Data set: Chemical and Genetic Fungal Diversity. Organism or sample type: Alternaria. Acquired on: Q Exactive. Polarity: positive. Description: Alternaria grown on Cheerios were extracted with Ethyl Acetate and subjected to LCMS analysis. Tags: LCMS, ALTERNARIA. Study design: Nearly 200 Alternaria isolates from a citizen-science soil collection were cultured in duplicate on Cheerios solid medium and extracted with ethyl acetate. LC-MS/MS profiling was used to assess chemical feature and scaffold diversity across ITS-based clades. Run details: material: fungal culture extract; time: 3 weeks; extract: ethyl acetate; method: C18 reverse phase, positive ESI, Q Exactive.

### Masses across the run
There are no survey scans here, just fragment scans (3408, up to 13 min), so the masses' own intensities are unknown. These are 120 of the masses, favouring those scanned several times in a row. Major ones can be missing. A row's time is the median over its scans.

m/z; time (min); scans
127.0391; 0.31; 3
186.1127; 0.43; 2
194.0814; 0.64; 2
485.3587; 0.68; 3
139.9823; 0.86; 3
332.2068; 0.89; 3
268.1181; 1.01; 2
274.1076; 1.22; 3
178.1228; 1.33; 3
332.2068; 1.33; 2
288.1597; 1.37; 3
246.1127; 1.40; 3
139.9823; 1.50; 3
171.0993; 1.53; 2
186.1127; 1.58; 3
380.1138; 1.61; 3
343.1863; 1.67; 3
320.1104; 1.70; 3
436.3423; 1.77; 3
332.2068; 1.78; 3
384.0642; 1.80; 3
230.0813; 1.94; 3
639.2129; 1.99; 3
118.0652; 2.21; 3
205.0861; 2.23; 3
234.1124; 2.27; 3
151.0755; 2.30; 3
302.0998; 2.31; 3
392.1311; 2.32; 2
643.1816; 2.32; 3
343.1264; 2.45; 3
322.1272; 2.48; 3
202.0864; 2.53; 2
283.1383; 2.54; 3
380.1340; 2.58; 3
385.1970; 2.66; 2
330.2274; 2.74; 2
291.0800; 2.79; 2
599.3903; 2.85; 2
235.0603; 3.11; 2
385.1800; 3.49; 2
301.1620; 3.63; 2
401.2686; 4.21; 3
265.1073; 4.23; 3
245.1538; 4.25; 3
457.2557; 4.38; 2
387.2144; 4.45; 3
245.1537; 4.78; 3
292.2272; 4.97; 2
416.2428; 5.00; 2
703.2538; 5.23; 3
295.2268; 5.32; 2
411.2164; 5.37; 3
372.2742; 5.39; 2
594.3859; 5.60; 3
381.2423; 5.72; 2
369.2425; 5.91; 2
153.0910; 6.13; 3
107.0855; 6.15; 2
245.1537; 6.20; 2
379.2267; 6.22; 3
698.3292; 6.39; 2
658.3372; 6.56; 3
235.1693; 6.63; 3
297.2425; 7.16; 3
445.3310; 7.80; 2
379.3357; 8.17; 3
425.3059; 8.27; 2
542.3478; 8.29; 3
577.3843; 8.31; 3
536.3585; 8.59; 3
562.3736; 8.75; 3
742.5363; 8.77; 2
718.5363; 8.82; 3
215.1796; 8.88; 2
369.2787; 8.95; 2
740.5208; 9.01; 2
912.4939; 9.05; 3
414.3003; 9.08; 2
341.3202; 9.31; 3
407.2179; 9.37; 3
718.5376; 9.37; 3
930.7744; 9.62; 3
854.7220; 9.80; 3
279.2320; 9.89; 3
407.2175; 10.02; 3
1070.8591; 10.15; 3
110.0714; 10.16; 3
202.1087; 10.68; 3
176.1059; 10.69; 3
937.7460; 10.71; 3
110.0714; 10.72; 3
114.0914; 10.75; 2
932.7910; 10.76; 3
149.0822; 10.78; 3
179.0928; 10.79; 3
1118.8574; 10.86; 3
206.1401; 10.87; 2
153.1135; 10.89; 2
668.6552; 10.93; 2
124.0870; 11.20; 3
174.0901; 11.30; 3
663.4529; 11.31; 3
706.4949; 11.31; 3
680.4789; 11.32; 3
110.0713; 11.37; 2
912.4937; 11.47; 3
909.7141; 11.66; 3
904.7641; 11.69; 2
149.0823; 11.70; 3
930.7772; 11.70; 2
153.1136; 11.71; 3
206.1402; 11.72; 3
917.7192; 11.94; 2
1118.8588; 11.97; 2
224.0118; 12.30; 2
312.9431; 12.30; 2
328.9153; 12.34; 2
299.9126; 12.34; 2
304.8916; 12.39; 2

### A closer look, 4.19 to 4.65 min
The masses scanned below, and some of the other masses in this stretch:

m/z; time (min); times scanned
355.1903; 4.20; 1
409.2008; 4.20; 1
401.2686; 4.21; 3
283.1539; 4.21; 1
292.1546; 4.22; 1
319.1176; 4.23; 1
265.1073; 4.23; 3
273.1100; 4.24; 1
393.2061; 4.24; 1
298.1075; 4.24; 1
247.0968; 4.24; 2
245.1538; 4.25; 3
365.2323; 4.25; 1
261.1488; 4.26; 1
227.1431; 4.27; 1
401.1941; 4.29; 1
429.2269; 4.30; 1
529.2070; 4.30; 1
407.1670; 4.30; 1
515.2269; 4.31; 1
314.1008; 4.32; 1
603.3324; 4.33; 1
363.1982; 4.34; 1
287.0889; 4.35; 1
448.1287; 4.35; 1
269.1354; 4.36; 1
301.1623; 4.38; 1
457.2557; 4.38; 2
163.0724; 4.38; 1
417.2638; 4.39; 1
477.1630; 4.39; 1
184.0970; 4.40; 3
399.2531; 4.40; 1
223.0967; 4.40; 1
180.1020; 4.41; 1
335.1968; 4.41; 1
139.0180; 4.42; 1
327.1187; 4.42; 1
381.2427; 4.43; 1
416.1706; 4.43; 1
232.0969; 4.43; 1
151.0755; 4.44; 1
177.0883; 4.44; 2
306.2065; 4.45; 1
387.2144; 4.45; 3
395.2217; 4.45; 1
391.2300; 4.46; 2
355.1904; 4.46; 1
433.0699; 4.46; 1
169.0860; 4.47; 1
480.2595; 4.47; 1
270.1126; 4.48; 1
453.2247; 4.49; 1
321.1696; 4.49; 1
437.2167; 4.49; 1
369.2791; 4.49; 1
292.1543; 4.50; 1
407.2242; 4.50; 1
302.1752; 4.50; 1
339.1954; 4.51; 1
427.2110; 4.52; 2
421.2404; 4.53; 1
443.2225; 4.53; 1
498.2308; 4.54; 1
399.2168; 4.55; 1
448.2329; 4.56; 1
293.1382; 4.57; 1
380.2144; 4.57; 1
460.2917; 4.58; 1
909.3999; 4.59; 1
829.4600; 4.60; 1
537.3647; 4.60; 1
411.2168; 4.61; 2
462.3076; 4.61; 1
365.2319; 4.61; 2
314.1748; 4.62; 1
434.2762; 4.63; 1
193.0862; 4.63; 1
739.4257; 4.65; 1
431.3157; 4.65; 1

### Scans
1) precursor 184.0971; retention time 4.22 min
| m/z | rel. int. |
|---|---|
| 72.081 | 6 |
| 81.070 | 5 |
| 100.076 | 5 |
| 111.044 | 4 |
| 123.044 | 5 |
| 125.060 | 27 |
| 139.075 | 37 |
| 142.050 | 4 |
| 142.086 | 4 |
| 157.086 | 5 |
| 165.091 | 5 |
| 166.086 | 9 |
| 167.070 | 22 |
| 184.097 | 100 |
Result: Composition C9H14NO3+; not identified further.
Assigned peaks: 72.081 C4H10N+; 81.070 C6H9+; 100.076 C5H10NO+ (C4H4O2 lost); 111.044 C6H7O2+ (C3H7NO lost); 123.044 C7H7O2+ (C2H7NO lost); 125.060 C7H9O2+ (C2H5NO lost); 139.075 C8H11O2+ (CH3NO lost); 142.050 C6H8NO3+ (C3H6 lost); 142.086 C7H12NO2+ (C2H2O lost); 157.086 C8H13O3+ (HCN lost); 166.086 C9H12NO2+ (H2O lost); 167.070 C9H11O3+ (NH3 lost); 184.097 C9H14NO3+ precursor

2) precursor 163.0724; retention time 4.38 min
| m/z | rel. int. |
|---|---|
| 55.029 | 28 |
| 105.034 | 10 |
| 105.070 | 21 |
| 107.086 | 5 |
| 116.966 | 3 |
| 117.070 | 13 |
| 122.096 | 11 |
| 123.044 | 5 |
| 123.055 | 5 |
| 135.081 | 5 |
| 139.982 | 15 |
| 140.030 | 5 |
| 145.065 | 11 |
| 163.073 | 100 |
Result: Best ion formula, uncertain: C8H12NaO2+. This ion alone may not settle the call.

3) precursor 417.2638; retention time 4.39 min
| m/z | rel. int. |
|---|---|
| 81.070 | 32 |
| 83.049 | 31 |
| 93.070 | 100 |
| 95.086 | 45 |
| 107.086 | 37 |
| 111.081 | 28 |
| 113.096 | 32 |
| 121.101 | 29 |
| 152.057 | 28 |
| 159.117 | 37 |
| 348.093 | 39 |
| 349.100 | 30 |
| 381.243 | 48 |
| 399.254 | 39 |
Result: Composition C25H37O5+; not identified further.
Assigned peaks: 81.070 C6H9+; 83.049 C5H7O+; 93.070 C7H9+; 95.086 C7H11+; 107.086 C8H11+; 111.081 C7H11O+; 113.096 C7H13O+; 121.101 C9H13+; 159.117 C12H15+; 381.243 C25H33O3+ (2 H2O lost); 399.254 C25H35O4+ (H2O lost)

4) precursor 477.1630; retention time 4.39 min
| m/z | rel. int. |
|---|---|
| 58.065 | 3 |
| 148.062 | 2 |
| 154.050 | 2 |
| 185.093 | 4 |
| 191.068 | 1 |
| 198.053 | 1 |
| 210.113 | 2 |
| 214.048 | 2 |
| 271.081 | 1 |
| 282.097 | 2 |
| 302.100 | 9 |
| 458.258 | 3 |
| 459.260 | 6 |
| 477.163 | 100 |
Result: Fragments with one fitting formula: 154.050 C7H8NO3+, 148.062 C6H6N5+, 58.065 C3H8N+.

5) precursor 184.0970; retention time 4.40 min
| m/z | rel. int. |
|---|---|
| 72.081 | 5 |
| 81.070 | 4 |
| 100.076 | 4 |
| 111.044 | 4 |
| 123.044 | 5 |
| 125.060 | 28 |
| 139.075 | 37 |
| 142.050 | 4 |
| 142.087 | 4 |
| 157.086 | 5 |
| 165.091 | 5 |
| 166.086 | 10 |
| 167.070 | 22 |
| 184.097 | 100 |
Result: Ion C9H14NO3+, likely [M+H]+ of C9H13NO3; structure open.
Chance of each structure for C9H13NO3 [M+H]+: 0.20 3-Aipta, CC(=O)C1=C(O)C(C(C)C)NC1=O; 0.80 something else
Assigned peaks: 72.081 C4H10N+; 81.070 C6H9+; 100.076 C5H10NO+ (C4H4O2 lost); 111.044 C6H7O2+ (C3H7NO lost); 123.044 C7H7O2+ (C2H7NO lost); 125.060 C7H9O2+ (C2H5NO lost); 139.075 C8H11O2+ (CH3NO lost); 142.050 C6H8NO3+ (C3H6 lost); 142.087 C7H12NO2+ (C2H2O lost); 157.086 C8H13O3+ (HCN lost); 166.086 C9H12NO2+ (H2O lost); 167.070 C9H11O3+ (NH3 lost); 184.097 C9H14NO3+ precursor

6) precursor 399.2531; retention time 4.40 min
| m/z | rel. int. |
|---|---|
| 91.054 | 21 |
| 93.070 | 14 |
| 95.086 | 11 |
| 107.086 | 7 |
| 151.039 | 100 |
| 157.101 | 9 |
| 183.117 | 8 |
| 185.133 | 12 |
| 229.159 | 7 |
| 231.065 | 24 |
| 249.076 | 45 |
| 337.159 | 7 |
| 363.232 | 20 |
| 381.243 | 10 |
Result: Composition C25H35O4+; not identified further.
Assigned peaks: 91.054 C7H7+; 93.070 C7H9+; 95.086 C7H11+; 107.086 C8H11+; 151.039 C8H7O3+; 157.101 C12H13+; 183.117 C14H15+; 185.133 C14H17+; 229.159 C16H21O+; 231.065 C13H11O4+; 363.232 C25H31O2+ (2 H2O lost); 381.243 C25H33O3+ (H2O lost)

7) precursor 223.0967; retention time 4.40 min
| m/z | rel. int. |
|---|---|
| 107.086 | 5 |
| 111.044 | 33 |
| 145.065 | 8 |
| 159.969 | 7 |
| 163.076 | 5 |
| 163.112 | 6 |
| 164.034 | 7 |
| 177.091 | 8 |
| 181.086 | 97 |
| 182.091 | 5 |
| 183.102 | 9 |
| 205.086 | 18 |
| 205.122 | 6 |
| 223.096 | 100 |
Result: Composition C12H15O4+; not identified further.
Assigned peaks: 107.086 C8H11+; 111.044 C6H7O2+; 145.065 C10H9O+ (C2H6O3 lost); 163.076 C10H11O2+ (C2H4O2 lost); 177.091 C11H13O2+ (CH2O2 lost); 181.086 C10H13O3+ (C2H2O lost); 205.086 C12H13O3+ (H2O lost); 223.096 C12H15O4+ precursor

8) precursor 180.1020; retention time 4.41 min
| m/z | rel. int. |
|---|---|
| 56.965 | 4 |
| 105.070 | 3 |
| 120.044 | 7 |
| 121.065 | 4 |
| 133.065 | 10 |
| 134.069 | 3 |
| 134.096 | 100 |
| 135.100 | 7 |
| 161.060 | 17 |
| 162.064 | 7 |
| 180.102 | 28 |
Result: Composition C10H14NO2+; not identified further. Likely class: Carboxylic acids and derivatives. May be an in-source fragment.
Assigned peaks: 120.044 C7H6NO+ (C3H8O lost); 121.065 C8H9O+ (C2H5NO lost); 133.065 C9H9O+ (CH5NO lost); 134.096 C9H12N+ (CH2O2 lost); 180.102 C10H14NO2+ precursor

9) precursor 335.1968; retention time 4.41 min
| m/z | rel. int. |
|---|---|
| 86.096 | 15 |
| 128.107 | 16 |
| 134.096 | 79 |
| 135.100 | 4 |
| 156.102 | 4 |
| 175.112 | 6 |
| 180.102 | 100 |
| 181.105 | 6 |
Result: Composition C18H27N2O4+; not identified further. Likely class: Carboxylic acids and derivatives.
Assigned peaks: 86.096 C5H12N+; 128.107 C7H14NO+; 134.096 C9H12N+; 156.102 C8H14NO2+; 175.112 C12H15O+; 180.102 C10H14NO2+

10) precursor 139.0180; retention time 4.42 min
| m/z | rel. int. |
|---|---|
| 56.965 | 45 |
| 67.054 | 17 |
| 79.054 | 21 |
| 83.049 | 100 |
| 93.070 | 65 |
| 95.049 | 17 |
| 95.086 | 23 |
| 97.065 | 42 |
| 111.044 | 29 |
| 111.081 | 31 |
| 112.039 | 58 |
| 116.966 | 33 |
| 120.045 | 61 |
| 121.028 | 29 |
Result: Probably not a sample metabolite as such: calcium adduct ion, CaC4H7N2O+. This scan alone may not settle the call.

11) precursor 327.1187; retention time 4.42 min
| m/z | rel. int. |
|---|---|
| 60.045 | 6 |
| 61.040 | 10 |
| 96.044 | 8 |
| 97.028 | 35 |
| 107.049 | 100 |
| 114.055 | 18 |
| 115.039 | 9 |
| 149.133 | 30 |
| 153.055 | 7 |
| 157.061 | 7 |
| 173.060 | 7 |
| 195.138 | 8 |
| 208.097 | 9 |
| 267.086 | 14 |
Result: Ion C14H19N2O7+, likely [M+H]+ of C14H18N2O7; structure open.
Assigned peaks: 60.045 C2H6NO+; 96.044 C5H6NO+; 97.028 C5H5O2+; 107.049 C7H7O+; 114.055 C5H8NO2+; 115.039 C5H7O3+; 149.133 C11H17+; 153.055 C8H9O3+; 157.061 C6H9N2O3+; 173.060 C11H9O2+; 195.138 C12H19O2+; 208.097 C11H14NO3+; 267.086 C13H15O6+ (CH4N2O lost)

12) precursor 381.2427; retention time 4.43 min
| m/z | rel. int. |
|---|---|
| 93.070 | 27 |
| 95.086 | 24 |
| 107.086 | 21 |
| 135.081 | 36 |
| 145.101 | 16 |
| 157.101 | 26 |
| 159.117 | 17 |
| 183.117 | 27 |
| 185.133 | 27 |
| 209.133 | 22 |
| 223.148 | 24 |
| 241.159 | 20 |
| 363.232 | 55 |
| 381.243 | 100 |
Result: Composition C25H33O3+; not identified further.
Assigned peaks: 93.070 C7H9+; 95.086 C7H11+; 107.086 C8H11+; 135.081 C9H11O+; 145.101 C11H13+; 157.101 C12H13+; 159.117 C12H15+; 183.117 C14H15+; 185.133 C14H17+; 209.133 C16H17+; 223.148 C17H19+; 241.159 C17H21O+; 363.232 C25H31O2+ (H2O lost); 381.243 C25H33O3+ precursor

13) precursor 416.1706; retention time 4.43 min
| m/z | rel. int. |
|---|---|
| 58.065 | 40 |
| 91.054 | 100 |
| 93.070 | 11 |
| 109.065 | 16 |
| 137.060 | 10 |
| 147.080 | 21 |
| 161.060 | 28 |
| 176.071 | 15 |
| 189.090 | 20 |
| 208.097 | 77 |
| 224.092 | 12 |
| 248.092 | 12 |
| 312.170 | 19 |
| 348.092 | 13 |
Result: Ion C22H26NO7+, likely [M+H]+ of C22H25NO7; structure open. This scan alone may not settle the call.
Assigned peaks: 58.065 C3H8N+; 91.054 C7H7+; 93.070 C7H9+; 109.065 C7H9O+; 137.060 C8H9O2+; 147.080 C10H11O+; 161.060 C10H9O2+; 176.071 C10H10NO2+; 189.090 C12H13O2+; 208.097 C11H14NO3+; 224.092 C11H14NO4+; 248.092 C13H14NO4+

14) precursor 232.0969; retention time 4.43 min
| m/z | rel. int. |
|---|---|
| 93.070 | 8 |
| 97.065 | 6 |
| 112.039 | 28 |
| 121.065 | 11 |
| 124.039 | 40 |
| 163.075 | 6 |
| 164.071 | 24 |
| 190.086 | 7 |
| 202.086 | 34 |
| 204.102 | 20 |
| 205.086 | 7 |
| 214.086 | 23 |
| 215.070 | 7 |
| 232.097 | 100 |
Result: Composition C13H14NO3+; not identified further.
Assigned peaks: 93.070 C7H9+; 97.065 C6H9O+; 112.039 C5H6NO2+; 121.065 C8H9O+; 124.039 C6H6NO2+; 163.075 C10H11O2+ (C3H3NO lost); 164.071 C9H10NO2+ (C4H4O lost); 190.086 C11H12NO2+ (C2H2O lost); 202.086 C12H12NO2+ (CH2O lost); 204.102 C12H14NO2+ (CO lost); 205.086 C12H13O3+ (HCN lost); 214.086 C13H12NO2+ (H2O lost); 215.070 C13H11O3+ (NH3 lost); 232.097 C13H14NO3+ precursor

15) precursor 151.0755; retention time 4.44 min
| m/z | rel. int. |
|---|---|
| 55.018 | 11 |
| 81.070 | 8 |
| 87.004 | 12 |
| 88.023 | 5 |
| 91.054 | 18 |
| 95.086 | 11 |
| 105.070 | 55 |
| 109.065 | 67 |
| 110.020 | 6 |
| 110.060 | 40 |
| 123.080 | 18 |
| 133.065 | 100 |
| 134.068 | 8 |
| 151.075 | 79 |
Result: Composition C9H11O2+; not identified further.
Assigned peaks: 55.018 C3H3O+ (C6H8O lost); 81.070 C6H9+ (C3H2O2 lost); 91.054 C7H7+ (C2H4O2 lost); 95.086 C7H11+ (C2O2 lost); 105.070 C8H9+ (CH2O2 lost); 109.065 C7H9O+ (C2H2O lost); 123.080 C8H11O+ (CO lost); 133.065 C9H9O+ (H2O lost); 151.075 C9H11O2+ precursor

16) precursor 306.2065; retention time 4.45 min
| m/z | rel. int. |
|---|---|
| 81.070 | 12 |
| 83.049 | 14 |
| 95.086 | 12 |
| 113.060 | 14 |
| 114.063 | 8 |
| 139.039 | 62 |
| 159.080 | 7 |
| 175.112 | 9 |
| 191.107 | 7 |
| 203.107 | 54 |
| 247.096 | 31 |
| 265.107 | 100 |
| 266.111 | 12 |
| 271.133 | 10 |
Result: Best ion formula, uncertain: C18H28NO3+.
Assigned peaks: 81.070 C6H9+; 83.049 C5H7O+; 95.086 C7H11+; 113.060 C6H9O2+; 139.039 C7H7O3+; 159.080 C11H11O+; 175.112 C12H15O+; 191.107 C12H15O2+; 203.107 C13H15O2+

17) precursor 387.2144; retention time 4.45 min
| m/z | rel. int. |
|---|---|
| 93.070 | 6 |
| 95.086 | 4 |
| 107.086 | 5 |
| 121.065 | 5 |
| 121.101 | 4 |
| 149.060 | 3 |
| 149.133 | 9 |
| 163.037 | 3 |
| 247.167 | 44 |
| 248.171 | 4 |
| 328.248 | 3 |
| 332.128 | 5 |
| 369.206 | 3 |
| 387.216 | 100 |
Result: Ion C21H32NaO5+, likely [M+Na]+ of C21H32O5; structure open.
Chance of each structure for C21H32O5 [M+Na]+: 0.18 Talarolutin B, CC1CC(=O)C2=C(O1)OC1(C)CCC3C(C)(C)C(O)CC(O)C3(C)C1C2; 0.04 Tricycloalternarene E, CC(CO)CCCC(C)C1=CCC2(C)OC3=C(CC12O)C(=O)C(O)CC3; 0.03 Tricycloalternarene 6b, CC(CCC(O)C(C)(C)O)C1=CCC2(C)OC3=C(CC12)C(=O)C(O)CC3; 0.03 Tricycloalternarene 6a, CC(CCC(O)C(C)(C)O)C1=CCC2(C)OC3=C(CC12)C(=O)CCC3O; 0.72 something else
Assigned peaks: 93.070 C7H9+; 95.086 C7H11+; 107.086 C8H11+; 121.065 C8H9O+; 121.101 C9H13+; 149.060 C9H9O2+; 149.133 C11H17+; 163.037 C7H8NaO3+; 247.167 C14H24NaO2+; 387.216 C21H32NaO5+ precursor

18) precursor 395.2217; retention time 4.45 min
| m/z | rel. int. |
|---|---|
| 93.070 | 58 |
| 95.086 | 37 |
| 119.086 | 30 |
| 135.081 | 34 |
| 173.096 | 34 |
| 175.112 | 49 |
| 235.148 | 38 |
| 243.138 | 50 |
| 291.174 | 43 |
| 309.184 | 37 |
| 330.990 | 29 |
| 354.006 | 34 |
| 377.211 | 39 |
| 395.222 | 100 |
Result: Composition C25H31O4+; not identified further.
Assigned peaks: 93.070 C7H9+; 95.086 C7H11+; 119.086 C9H11+; 135.081 C9H11O+; 173.096 C12H13O+; 175.112 C12H15O+; 235.148 C18H19+; 243.138 C16H19O2+; 291.174 C21H23O+; 309.184 C21H25O2+ (C4H6O2 lost); 377.211 C25H29O3+ (H2O lost); 395.222 C25H31O4+ precursor

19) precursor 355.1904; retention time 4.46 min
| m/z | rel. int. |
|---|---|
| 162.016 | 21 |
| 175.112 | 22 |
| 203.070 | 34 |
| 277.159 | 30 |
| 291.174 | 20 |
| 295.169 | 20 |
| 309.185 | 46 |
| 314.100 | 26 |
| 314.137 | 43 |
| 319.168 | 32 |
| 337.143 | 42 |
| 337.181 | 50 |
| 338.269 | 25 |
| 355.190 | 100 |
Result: Composition C22H27O4+; not identified further.
Assigned peaks: 175.112 C12H15O+; 203.070 C12H11O3+; 277.159 C20H21O+ (C2H6O3 lost); 291.174 C21H23O+ (CH2O2 + H2O lost); 295.169 C20H23O2+ (C2H4O2 lost); 309.185 C21H25O2+ (CH2O2 lost); 319.168 C22H23O2+ (2 H2O lost); 337.181 C22H25O3+ (H2O lost); 355.190 C22H27O4+ precursor

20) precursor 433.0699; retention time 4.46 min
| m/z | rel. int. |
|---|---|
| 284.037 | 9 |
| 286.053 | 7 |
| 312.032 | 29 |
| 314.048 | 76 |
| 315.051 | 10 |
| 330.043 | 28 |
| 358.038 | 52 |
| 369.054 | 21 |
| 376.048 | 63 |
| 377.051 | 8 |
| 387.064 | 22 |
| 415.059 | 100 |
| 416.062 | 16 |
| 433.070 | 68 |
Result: Probably not a sample metabolite as such: iron adduct ion, FeC18H21N2O7+.

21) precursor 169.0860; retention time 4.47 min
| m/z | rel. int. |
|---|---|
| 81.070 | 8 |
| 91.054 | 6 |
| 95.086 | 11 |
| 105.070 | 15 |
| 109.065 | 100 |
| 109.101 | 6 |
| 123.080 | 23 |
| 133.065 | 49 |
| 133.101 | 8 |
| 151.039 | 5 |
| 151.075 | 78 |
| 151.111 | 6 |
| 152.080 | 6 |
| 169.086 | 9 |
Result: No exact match. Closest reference: Terrein, CC=CC1=CC(=O)C(O)C1O ([M+H]+ 155.0703), shifted by +14.0157 (+CH2). So [M+H]+ of C9H12O3. The scaffold is a hypothesis.
Assigned peaks: 81.070 C6H9+ (C3H4O3 lost); 91.054 C7H7+ (C2H6O3 lost); 95.086 C7H11+ (C2H2O3 lost); 105.070 C8H9+ (CH2O2 + H2O lost); 109.065 C7H9O+ (C2H4O2 lost); 123.080 C8H11O+ (CH2O2 lost); 133.065 C9H9O+ (2 H2O lost); 151.075 C9H11O2+ (H2O lost); 169.086 C9H13O3+ precursor

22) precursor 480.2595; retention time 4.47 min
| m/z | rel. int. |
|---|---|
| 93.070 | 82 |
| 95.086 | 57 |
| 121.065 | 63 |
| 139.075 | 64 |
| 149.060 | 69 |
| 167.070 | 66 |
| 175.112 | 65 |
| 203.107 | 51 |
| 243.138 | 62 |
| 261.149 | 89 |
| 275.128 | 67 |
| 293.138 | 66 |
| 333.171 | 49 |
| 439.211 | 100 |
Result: Best ion formula, uncertain: C25H38NO8+.
Assigned peaks: 93.070 C7H9+; 95.086 C7H11+; 121.065 C8H9O+; 139.075 C8H11O2+; 149.060 C9H9O2+; 167.070 C9H11O3+; 175.112 C12H15O+; 203.107 C13H15O2+; 243.138 C16H19O2+; 261.149 C16H21O3+; 275.128 C16H19O4+; 293.138 C16H21O5+; 333.171 C19H25O5+

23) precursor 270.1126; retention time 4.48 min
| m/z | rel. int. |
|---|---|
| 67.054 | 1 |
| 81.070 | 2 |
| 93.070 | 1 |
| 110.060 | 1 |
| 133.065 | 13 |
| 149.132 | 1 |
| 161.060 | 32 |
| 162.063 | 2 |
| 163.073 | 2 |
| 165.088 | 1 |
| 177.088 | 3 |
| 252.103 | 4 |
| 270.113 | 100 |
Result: Ion C16H16NO3+, likely [M+H]+ of C16H15NO3; structure open. Likely class: Cinnamic acids and derivatives.
Assigned peaks: 81.070 C6H9+; 110.060 C6H8NO+; 133.065 C9H9O+; 161.060 C10H9O2+; 252.103 C16H14NO2+ (H2O lost); 270.113 C16H16NO3+ precursor

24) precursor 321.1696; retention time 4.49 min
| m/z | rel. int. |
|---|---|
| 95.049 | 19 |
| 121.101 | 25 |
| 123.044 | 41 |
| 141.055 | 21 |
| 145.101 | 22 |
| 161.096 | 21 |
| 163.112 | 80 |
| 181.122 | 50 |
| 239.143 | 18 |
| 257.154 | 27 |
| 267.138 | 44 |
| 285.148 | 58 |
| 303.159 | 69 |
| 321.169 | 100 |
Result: Ion C18H25O5+, likely [M+H]+ of C18H24O5; structure open.
Chance of each structure for C18H24O5 [M+H]+: 0.04 CC12CCC3C(CCC4(O)C(O)C(=O)C=CC34O)C1CCC2=O; 0.03 Tricycloalternarene L, CC(CCC(=O)O)C1=CCC2(C)OC3=C(CC12)C(=O)CCC3O; 0.03 Tricycloalternarene a, CC(CCC(=O)O)C1=CCC2(C)OC3=C(CC12)C(=O)C(O)CC3; 0.90 something else
Assigned peaks: 95.049 C6H7O+; 121.101 C9H13+; 123.044 C7H7O2+; 141.055 C7H9O3+; 145.101 C11H13+; 161.096 C11H13O+; 163.112 C11H15O+; 181.122 C11H17O2+; 239.143 C17H19O+; 257.154 C17H21O2+ (CH2O2 + H2O lost); 267.138 C18H19O2+ (3 H2O lost); 285.148 C18H21O3+ (2 H2O lost); 303.159 C18H23O4+ (H2O lost); 321.169 C18H25O5+ precursor

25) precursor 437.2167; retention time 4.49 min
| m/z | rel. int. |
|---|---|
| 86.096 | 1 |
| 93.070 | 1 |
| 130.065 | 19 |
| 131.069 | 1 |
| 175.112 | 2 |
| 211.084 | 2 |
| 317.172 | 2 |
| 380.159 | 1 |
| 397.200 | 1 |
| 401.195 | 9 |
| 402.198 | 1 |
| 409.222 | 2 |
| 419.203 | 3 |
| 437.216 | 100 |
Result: Best ion formula, uncertain: C21H34NaO8+. This scan alone may not settle the call.

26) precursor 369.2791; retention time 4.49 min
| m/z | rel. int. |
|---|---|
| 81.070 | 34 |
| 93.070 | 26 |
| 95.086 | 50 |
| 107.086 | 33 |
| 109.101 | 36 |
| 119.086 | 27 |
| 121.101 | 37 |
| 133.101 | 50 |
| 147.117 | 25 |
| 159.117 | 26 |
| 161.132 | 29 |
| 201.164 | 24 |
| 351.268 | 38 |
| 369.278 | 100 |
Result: Composition C25H37O2+; not identified further.
Assigned peaks: 81.070 C6H9+; 93.070 C7H9+; 95.086 C7H11+; 107.086 C8H11+; 109.101 C8H13+; 119.086 C9H11+; 121.101 C9H13+; 133.101 C10H13+; 147.117 C11H15+; 159.117 C12H15+; 161.132 C12H17+; 201.164 C15H21+; 351.268 C25H35O+ (H2O lost); 369.278 C25H37O2+ precursor

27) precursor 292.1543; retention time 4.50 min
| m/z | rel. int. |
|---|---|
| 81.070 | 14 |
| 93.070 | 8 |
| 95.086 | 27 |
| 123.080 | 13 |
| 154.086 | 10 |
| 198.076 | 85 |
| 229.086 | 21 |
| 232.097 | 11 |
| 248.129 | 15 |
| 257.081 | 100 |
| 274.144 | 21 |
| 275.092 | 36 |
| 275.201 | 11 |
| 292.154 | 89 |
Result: Ion C16H22NO4+, likely [M+H]+ of C16H21NO4; structure open.
Assigned peaks: 81.070 C6H9+; 93.070 C7H9+; 95.086 C7H11+; 123.080 C8H11O+; 154.086 C8H12NO2+; 198.076 C9H12NO4+ (C7H10 lost); 229.086 C14H13O3+; 232.097 C13H14NO3+ (C3H8O lost); 248.129 C14H18NO3+ (C2H4O lost); 274.144 C16H20NO3+ (H2O lost); 292.154 C16H22NO4+ precursor

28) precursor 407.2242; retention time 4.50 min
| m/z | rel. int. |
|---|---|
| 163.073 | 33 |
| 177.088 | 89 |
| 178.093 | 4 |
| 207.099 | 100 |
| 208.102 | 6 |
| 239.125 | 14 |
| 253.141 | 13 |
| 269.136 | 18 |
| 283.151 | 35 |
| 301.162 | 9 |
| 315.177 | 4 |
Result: Ion C15H31N6O7+, likely [M+H]+ of C15H30N6O7; structure open.
Chance of each structure for C15H30N6O7 [M+H]+: 0.49 COCOCN(COC)c1nc(N(CO)COC)nc(N(COC)COC)n1; 0.51 something else
Assigned peaks: 163.073 C6H7N6+; 177.088 C7H9N6+; 207.099 C8H11N6O+; 301.162 C11H21N6O4+

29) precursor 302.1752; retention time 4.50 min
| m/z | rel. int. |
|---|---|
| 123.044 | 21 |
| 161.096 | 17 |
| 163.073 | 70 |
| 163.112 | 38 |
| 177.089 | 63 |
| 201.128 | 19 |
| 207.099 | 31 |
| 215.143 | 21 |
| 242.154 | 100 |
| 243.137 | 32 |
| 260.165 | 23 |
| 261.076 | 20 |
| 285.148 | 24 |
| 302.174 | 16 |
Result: Best ion formula, uncertain: C18H24NO3+.
Assigned peaks: 123.044 C7H7O2+; 161.096 C11H13O+; 163.112 C11H15O+; 201.128 C14H17O+; 215.143 C15H19O+ (C3H5NO2 lost); 242.154 C16H20NO+ (C2H4O2 lost); 243.137 C16H19O2+ (C2H5NO lost); 260.165 C16H22NO2+ (C2H2O lost); 285.148 C18H21O3+ (NH3 lost); 302.174 C18H24NO3+ precursor

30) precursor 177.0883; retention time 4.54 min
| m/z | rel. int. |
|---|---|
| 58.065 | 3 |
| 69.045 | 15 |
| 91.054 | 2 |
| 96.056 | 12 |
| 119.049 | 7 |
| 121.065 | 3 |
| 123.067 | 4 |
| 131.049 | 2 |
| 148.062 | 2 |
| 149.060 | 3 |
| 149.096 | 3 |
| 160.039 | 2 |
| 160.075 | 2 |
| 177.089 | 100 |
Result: Best ion formula, uncertain: C7H9N6+.
Assigned peaks: 69.045 C3H5N2+; 96.056 C4H6N3+ (C3H3N3 lost); 123.067 C5H7N4+ (C2H2N2 lost); 148.062 C6H6N5+ (CH3N lost); 177.089 C7H9N6+ precursor

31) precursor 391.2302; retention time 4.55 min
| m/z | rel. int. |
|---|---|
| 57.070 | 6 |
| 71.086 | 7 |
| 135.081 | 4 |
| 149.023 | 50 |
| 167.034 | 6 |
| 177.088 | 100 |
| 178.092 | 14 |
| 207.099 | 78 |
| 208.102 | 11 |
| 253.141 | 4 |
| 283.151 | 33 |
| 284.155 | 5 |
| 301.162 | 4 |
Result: Likely Hexa(methoxymethyl)melamine, COCN(COC)c1nc(N(COC)COC)nc(N(COC)COC)n1 (C15H30N6O6, [M+H]+). Likely class: Organonitrogen compounds.
Chance of each structure for C15H30N6O6 [M+H]+: 0.77 Hexa(methoxymethyl)melamine, COCN(COC)c1nc(N(COC)COC)nc(N(COC)COC)n1; 0.23 something else
Assigned peaks: 57.070 C4H9+; 71.086 C5H11+; 149.023 C8H5O3+; 167.034 C8H7O4+; 177.088 C7H9N6+; 207.099 C8H11N6O+; 301.162 C11H21N6O4+ (C4H10O2 lost)

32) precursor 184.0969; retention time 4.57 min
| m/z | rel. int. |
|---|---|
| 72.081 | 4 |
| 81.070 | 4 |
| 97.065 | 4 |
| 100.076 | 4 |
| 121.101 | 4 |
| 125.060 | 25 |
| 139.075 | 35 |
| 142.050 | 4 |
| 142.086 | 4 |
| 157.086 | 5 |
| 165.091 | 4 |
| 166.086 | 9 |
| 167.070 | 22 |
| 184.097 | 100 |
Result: Ion C9H14NO3+, likely [M+H]+ of C9H13NO3; structure open.
Chance of each structure for C9H13NO3 [M+H]+: 0.20 3-Aipta, CC(=O)C1=C(O)C(C(C)C)NC1=O; 0.80 something else
Assigned peaks: 72.081 C4H10N+; 81.070 C6H9+; 97.065 C6H9O+ (C3H5NO2 lost); 100.076 C5H10NO+ (C4H4O2 lost); 125.060 C7H9O2+ (C2H5NO lost); 139.075 C8H11O2+ (CH3NO lost); 142.050 C6H8NO3+ (C3H6 lost); 142.086 C7H12NO2+ (C2H2O lost); 157.086 C8H13O3+ (HCN lost); 166.086 C9H12NO2+ (H2O lost); 167.070 C9H11O3+ (NH3 lost); 184.097 C9H14NO3+ precursor

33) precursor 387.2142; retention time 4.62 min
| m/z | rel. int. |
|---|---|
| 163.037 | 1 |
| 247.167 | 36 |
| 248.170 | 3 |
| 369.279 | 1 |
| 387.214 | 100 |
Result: Ion C21H32NaO5+, likely [M+Na]+ of C21H32O5; structure open.
Chance of each structure for C21H32O5 [M+Na]+: 0.21 Talarolutin B, CC1CC(=O)C2=C(O1)OC1(C)CCC3C(C)(C)C(O)CC(O)C3(C)C1C2; 0.11 Tricycloalternarene 6a, CC(CCC(O)C(C)(C)O)C1=CCC2(C)OC3=C(CC12)C(=O)CCC3O; 0.11 Tricycloalternarene E, CC(CO)CCCC(C)C1=CCC2(C)OC3=C(CC12O)C(=O)C(O)CC3; 0.08 Tricycloalternarene 6b, CC(CCC(O)C(C)(C)O)C1=CCC2(C)OC3=C(CC12)C(=O)C(O)CC3; 0.49 something else
Assigned peaks: 163.037 C7H8NaO3+; 247.167 C14H24NaO2+; 387.214 C21H32NaO5+ precursor

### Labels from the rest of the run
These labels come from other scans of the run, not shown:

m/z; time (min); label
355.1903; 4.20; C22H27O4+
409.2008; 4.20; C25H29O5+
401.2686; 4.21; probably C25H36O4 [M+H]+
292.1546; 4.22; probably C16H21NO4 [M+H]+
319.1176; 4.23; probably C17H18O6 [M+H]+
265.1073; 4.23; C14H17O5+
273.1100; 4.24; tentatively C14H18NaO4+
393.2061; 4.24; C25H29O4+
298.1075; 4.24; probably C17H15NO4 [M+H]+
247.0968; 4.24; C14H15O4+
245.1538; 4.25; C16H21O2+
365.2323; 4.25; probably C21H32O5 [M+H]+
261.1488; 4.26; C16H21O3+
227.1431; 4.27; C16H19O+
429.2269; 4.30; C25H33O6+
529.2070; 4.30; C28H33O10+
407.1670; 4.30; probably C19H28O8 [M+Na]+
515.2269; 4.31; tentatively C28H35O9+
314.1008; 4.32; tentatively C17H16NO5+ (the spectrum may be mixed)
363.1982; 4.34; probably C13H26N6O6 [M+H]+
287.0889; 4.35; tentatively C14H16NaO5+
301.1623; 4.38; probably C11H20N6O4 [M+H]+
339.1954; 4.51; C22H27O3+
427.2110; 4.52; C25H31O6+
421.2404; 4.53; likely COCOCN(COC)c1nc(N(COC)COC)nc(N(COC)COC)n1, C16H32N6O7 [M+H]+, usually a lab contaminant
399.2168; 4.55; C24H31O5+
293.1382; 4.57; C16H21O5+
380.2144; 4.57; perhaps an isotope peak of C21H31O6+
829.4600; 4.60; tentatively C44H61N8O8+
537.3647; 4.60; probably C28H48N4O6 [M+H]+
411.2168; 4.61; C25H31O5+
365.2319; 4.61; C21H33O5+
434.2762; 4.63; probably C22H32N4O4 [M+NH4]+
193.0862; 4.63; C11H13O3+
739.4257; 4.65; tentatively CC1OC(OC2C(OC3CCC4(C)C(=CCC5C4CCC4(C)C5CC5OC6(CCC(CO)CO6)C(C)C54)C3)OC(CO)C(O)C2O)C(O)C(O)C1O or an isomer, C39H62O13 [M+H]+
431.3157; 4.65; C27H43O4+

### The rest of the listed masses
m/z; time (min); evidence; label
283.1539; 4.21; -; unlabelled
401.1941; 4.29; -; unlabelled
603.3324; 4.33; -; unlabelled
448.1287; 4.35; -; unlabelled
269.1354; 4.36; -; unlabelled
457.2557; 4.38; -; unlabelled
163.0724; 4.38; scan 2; tentatively C8H12NaO2+
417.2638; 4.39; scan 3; C25H37O5+
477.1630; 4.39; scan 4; unlabelled
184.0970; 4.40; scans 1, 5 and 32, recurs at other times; probably C9H13NO3 [M+H]+ (perhaps background, or a peak's tail)
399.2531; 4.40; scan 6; C25H35O4+
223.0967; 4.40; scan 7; C12H15O4+
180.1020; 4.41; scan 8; C10H14NO2+
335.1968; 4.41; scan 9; C18H27N2O4+
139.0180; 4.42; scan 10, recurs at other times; probably a calcium adduct ion (perhaps background, or a peak's tail)
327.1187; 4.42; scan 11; probably C14H18N2O7 [M+H]+
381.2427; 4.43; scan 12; C25H33O3+
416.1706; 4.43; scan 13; probably C22H25NO7 [M+H]+
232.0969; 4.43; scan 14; C13H14NO3+
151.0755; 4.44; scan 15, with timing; probably [M+H-H2O]+ of the molecule that gives 169.0860 (C9H12O3)
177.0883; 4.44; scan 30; tentatively C7H9N6+
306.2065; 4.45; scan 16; tentatively C18H28NO3+
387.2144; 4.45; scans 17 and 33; probably C21H32O5 [M+Na]+
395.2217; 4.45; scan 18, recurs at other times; C25H31O4+ (perhaps background, or a peak's tail)
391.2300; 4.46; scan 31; likely Hexa(methoxymethyl)melamine, C15H30N6O6 [M+H]+, usually a lab contaminant
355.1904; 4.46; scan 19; C22H27O4+
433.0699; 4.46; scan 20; probably an iron adduct ion
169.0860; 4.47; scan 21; probably C9H12O3 [M+H]+
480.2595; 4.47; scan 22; tentatively C25H38NO8+
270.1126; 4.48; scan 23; probably C16H15NO3 [M+H]+
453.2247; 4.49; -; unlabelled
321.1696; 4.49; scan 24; probably C18H24O5 [M+H]+
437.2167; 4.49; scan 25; tentatively C21H34NaO8+
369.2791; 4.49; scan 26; C25H37O2+
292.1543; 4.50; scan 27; probably C16H21NO4 [M+H]+
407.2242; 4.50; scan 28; probably C15H30N6O7 [M+H]+
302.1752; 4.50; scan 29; tentatively C18H24NO3+
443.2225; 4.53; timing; probably [M+Na]+ of the molecule that gives 421.2404 (likely COCOCN(COC)c1nc(N(COC)COC)nc(N(COC)COC)n1), usually a lab contaminant
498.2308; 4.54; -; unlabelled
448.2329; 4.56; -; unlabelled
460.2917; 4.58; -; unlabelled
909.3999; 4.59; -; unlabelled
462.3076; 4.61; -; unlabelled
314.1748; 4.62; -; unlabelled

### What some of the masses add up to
- At 4.47 min, 2 masses probably come from one molecule, C9H12O3: 169.0860 [M+H]+ and 151.0755 [M+H-H2O]+.
- At 4.53 min, 2 masses probably come from one molecule, likely COCOCN(COC)c1nc(N(COC)COC)nc(N(COC)COC)n1 (C16H32N6O7), usually a lab contaminant: 421.2404 [M+H]+ and 443.2225 [M+Na]+.